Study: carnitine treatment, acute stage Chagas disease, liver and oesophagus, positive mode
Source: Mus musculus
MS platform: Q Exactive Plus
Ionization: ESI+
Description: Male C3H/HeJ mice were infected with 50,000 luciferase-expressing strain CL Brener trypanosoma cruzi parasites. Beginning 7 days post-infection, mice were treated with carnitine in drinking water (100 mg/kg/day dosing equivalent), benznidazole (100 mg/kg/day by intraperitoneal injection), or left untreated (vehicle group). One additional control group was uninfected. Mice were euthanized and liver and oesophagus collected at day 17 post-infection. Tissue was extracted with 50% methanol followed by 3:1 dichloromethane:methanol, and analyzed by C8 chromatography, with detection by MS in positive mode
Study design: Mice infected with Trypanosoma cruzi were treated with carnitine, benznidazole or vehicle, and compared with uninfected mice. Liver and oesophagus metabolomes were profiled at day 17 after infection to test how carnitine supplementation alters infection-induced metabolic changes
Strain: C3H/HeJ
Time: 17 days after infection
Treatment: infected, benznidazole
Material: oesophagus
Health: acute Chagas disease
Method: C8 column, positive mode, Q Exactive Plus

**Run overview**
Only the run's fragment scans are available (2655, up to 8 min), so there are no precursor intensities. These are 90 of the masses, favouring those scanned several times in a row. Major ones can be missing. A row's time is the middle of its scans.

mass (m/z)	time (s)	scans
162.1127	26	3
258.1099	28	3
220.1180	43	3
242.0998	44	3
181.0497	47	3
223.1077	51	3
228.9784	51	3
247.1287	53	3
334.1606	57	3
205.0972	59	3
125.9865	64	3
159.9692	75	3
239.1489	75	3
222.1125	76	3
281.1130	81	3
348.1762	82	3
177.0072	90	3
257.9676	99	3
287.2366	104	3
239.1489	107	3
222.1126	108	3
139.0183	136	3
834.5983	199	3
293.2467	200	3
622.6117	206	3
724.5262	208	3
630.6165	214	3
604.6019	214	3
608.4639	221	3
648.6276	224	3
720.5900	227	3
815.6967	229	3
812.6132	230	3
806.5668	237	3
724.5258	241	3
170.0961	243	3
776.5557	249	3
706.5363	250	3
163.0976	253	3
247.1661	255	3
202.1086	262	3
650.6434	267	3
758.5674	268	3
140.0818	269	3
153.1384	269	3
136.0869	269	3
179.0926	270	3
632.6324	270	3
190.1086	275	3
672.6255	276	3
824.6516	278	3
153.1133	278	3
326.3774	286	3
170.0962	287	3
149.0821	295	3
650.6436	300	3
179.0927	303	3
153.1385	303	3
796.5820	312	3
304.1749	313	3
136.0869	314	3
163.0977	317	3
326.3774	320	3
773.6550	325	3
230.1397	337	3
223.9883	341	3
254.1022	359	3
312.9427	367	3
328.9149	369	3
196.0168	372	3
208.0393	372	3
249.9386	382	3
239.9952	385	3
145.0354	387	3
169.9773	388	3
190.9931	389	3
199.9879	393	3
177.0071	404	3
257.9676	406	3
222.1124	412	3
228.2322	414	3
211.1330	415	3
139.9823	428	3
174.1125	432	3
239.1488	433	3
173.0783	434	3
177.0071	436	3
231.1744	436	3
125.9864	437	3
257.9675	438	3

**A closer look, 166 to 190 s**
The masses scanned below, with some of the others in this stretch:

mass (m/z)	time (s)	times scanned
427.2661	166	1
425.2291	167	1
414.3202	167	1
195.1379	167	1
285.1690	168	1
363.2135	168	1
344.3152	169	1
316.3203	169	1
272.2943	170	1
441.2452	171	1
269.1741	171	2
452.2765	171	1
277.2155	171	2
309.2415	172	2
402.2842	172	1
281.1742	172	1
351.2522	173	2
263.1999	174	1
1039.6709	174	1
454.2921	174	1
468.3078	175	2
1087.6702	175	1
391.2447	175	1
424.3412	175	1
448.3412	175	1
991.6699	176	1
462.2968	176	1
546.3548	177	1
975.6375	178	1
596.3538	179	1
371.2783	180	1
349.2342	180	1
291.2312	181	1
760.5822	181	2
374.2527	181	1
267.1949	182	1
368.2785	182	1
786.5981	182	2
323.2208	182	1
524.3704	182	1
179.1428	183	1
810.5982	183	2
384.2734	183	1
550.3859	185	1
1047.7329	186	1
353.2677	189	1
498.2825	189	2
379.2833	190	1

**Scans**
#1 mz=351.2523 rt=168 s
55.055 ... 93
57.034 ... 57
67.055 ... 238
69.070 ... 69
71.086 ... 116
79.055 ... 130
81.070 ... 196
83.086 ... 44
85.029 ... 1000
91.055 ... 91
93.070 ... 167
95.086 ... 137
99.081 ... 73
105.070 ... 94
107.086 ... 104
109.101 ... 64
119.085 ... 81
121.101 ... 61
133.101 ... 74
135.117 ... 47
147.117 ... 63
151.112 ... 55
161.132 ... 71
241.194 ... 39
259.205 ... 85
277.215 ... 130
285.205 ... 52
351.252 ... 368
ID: Assigned product ions: 85.029 C4H5O2+, 67.055 C5H7+. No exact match. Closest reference: FA 20:3;O2 ([M+H]+ 339.2530), shifted by +12.0000 (+C). Likely C21H34O4, observed as [M+H]+. The scaffold is a hypothesis.

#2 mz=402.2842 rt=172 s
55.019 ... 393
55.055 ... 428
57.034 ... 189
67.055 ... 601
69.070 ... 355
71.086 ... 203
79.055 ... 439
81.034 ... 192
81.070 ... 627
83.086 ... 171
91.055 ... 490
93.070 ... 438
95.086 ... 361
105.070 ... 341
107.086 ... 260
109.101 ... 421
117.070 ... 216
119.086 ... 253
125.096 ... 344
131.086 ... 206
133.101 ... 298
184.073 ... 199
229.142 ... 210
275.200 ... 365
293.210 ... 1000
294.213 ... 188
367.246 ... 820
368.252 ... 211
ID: Fragments: 293.210 C18H29O3+, 81.070 C6H9+, 67.055 C5H7+. A weak lead: MG 18:3;O2, C21H36O6, [M+NH4]+. Confidence 0.66.

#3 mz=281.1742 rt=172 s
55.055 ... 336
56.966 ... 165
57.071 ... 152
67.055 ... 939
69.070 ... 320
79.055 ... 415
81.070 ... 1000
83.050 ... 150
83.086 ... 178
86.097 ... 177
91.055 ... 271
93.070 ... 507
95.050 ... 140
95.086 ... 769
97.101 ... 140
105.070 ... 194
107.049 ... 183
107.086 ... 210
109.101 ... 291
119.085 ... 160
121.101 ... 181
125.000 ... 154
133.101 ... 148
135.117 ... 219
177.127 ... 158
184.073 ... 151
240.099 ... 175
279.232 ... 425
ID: Losses from the precursor: C6H10O4 to 135.117. Fragments with one fitting formula: 95.086 C7H11+, 93.070 C7H9+, 81.070 C6H9+, 79.055 C6H7+, 67.055 C5H7+.

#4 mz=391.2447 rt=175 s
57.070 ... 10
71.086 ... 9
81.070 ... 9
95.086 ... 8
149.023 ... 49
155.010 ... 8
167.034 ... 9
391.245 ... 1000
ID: C21H36NaO5+; most likely C21H36O5 as [M+Na]+. No structure assigned. A better scan would help confirm this. Confidence 0.87.

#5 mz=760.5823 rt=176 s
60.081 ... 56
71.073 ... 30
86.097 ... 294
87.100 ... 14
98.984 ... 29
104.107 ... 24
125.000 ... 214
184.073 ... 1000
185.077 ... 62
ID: Peaks explained: 184.073 C5H15NO4P+, 125.000 C2H6O4P+, 86.097 C5H12N+. phosphatidylcholine; PC 34:1; C42H82NO8P; [M+H]+.

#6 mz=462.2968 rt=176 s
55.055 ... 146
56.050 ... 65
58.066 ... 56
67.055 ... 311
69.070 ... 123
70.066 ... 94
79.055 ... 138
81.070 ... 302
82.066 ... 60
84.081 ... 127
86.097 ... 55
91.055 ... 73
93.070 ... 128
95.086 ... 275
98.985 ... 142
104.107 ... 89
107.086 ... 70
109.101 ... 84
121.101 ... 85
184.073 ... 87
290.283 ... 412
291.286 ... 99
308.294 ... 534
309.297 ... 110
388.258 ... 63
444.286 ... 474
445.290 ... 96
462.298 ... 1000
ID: Losses from the precursor: H2O to 444.286. Peaks explained: 444.286 C23H43NO5P+, 308.294 C20H38NO+, 290.283 C20H36N+. Probably LPE O-18:3, C23H44NO6P, as [M+H]+. Confidence 0.84.

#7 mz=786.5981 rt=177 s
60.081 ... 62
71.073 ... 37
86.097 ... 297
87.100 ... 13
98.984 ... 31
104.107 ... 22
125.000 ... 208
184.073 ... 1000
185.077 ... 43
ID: Assigned product ions: 184.073 C5H15NO4P+, 125.000 C2H6O4P+, 86.097 C5H12N+, 60.081 C3H10N+. PC 36:2, C44H84NO8P, [M+H]+; phosphatidylcholine by its class-specific fragments.

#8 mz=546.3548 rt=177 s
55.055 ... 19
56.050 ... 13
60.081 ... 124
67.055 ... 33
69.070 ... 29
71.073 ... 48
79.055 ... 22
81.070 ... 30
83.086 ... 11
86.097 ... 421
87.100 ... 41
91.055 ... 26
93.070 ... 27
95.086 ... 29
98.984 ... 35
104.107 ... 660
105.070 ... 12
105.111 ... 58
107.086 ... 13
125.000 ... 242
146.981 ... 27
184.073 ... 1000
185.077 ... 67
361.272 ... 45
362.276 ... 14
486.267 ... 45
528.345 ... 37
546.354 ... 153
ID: Peaks explained: 184.073 C5H15NO4P+, 125.000 C2H6O4P+, 104.107 C5H14NO+, 86.097 C5H12N+. A weak lead: LPC 20:3, C28H52NO7P, [M+H]+. Confidence 0.62.

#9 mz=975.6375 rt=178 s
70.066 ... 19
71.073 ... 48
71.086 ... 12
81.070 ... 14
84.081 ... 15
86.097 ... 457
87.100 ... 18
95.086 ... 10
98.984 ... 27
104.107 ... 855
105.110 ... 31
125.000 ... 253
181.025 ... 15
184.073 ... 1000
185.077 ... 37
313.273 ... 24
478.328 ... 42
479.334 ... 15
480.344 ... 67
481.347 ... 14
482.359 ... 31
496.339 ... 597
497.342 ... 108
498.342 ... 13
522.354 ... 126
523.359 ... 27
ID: Fragments with one fitting formula: 104.107 C5H14NO+, 86.097 C5H12N+. Possible markers: 104.107 (choline).

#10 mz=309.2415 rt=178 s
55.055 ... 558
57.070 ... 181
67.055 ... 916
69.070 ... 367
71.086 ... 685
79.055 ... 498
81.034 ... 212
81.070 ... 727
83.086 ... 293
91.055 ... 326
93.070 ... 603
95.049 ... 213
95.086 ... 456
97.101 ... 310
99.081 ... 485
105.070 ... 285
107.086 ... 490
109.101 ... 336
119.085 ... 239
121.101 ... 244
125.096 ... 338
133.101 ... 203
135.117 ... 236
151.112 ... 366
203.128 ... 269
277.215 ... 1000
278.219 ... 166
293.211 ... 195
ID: Peaks explained: 277.215 C18H29O2+, 81.070 C6H9+, 67.055 C5H7+. The ion is C19H33O3+. Confidence 1.00. Class: Fatty Acyls.

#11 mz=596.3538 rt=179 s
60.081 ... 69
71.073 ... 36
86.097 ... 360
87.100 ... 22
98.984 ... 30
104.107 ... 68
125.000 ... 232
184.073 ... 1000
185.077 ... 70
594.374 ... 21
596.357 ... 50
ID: Assigned ions: 184.073 C5H15NO4P+, 125.000 C2H6O4P+, 86.097 C5H12N+. Probably PC 20:1;O2, C28H54NO10P, as [M+H]+. Confidence 0.78.

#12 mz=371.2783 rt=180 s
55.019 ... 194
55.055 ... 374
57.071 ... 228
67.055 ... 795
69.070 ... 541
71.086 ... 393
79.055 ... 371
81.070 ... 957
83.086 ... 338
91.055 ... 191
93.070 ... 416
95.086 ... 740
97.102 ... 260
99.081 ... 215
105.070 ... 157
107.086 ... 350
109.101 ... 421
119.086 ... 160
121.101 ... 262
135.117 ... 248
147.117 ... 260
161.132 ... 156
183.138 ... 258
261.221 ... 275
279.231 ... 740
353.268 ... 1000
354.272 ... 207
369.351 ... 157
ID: Losses from the precursor: H2O to 353.268. Fragment formulas: 353.268 C21H37O4+, 279.231 C18H31O2+, 95.086 C7H11+, 81.070 C6H9+, 69.070 C5H9+, 67.055 C5H7+. C21H39O5+; most likely C21H38O5 as [M+H]+. No structure assigned. Confidence 0.71.

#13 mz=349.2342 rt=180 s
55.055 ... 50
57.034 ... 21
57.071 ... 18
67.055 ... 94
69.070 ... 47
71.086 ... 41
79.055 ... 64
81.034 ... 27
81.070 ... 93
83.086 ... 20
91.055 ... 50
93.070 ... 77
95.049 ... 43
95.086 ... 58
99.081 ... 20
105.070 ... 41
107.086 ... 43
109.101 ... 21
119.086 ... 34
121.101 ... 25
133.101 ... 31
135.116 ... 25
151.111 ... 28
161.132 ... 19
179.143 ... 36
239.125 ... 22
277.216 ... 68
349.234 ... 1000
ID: Assigned product ions: 93.070 C7H9+, 81.070 C6H9+, 67.055 C5H7+. Tentative composition C19H34NaO4+. Confidence 0.54.

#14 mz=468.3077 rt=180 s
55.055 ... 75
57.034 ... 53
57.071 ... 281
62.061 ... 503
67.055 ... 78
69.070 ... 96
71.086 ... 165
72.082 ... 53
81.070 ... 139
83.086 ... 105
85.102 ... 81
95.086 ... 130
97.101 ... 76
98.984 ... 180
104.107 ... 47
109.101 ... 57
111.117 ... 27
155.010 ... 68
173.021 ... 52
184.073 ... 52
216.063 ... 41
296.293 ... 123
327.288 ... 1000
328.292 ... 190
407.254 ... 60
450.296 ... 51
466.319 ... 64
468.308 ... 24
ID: Fragments: 327.288 C20H39O3+, 98.984 H4O4P+, 62.061 C2H8NO+, 57.071 C4H9+. The ion is C22H47NO7P+. Confidence 1.00.

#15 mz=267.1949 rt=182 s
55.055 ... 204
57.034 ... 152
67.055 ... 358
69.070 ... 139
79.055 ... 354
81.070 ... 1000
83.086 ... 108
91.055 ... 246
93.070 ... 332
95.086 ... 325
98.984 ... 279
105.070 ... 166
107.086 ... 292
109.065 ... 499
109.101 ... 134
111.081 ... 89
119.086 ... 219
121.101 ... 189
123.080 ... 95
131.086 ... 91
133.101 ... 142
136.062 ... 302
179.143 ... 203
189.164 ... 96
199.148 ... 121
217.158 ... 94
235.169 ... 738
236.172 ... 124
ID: Losses from the precursor: CH4O to 235.169. Assigned product ions: 235.169 C15H23O2+, 109.065 C7H9O+, 81.070 C6H9+, 67.055 C5H7+. A weak lead: FA 15:3;O methyl ester, C16H26O3, [M+H]+. Confidence 0.56.

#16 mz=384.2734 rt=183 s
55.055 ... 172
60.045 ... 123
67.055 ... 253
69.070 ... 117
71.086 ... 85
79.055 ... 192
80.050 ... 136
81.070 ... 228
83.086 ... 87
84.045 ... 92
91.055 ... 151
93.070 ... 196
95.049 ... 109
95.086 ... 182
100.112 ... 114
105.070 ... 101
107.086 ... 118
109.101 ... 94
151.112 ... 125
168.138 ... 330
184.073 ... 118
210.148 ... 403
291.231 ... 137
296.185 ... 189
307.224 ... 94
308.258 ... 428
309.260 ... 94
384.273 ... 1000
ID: Tentative composition C21H38NO5+. A better scan would help confirm this. Confidence 0.88.

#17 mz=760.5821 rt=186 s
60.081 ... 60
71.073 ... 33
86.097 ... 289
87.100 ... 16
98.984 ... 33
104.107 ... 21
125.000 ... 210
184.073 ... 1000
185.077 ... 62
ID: Fragments: 184.073 C5H15NO4P+, 125.000 C2H6O4P+, 86.097 C5H12N+. PC 34:1, C42H82NO8P, [M+H]+; phosphatidylcholine by its class-specific fragments.

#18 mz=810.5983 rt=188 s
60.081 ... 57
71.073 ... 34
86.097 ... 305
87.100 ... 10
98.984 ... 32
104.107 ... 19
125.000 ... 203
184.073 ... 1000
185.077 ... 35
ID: Peaks explained: 184.073 C5H15NO4P+, 125.000 C2H6O4P+, 86.097 C5H12N+, 60.081 C3H10N+. PC 38:4, C46H84NO8P, [M+H]+; phosphatidylcholine by its class-specific fragments.

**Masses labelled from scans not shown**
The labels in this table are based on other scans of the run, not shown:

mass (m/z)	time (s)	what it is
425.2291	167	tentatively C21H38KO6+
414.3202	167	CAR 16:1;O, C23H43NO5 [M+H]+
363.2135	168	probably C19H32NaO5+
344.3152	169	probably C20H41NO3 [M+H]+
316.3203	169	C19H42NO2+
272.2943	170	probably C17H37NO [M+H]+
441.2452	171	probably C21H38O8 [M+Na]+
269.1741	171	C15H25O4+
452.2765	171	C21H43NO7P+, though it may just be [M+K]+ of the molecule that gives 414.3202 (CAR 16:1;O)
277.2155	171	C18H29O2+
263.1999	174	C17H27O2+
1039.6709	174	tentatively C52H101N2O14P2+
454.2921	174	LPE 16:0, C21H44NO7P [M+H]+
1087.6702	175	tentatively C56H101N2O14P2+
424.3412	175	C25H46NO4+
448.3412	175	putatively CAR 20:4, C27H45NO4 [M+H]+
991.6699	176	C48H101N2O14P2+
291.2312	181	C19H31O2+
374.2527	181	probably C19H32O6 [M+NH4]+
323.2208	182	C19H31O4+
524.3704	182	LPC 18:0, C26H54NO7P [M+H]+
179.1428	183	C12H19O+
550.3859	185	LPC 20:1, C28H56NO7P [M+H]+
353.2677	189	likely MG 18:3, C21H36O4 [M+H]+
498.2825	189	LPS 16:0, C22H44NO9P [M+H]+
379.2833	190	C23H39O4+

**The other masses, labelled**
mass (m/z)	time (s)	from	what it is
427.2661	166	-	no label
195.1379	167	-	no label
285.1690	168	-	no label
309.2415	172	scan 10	C19H33O3+
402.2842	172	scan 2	tentatively MG 18:3;O2, C21H36O6 [M+NH4]+
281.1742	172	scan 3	no label
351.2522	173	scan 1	probably C21H34O4 [M+H]+
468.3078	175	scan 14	C22H47NO7P+
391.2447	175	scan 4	probably C21H36O5 [M+Na]+
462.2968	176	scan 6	likely LPE O-18:3, C23H44NO6P [M+H]+
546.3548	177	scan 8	tentatively LPC 20:3, C28H52NO7P [M+H]+
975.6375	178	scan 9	no label
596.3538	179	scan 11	likely PC 20:1;O2, C28H54NO10P [M+H]+
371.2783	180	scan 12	probably C21H38O5 [M+H]+
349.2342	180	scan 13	tentatively C19H34NaO4+
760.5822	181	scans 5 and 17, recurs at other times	PC 34:1, C42H82NO8P [M+H]+ (perhaps background, or a peak's tail)
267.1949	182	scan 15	tentatively FA 15:3;O methyl ester, C16H26O3 [M+H]+
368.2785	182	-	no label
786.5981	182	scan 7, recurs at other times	PC 36:2, C44H84NO8P [M+H]+ (perhaps background, or a peak's tail)
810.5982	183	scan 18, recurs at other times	PC 38:4, C46H84NO8P [M+H]+ (perhaps background, or a peak's tail)
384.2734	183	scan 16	tentatively C21H38NO5+
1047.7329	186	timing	probably [2M+H]+ of the molecule that gives 524.3704 (LPC 18:0)

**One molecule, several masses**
- At 182 s, 2 masses probably come from one molecule, LPC 18:0 (C26H54NO7P): 524.3704 [M+H]+ and 1047.7329 [2M+H]+.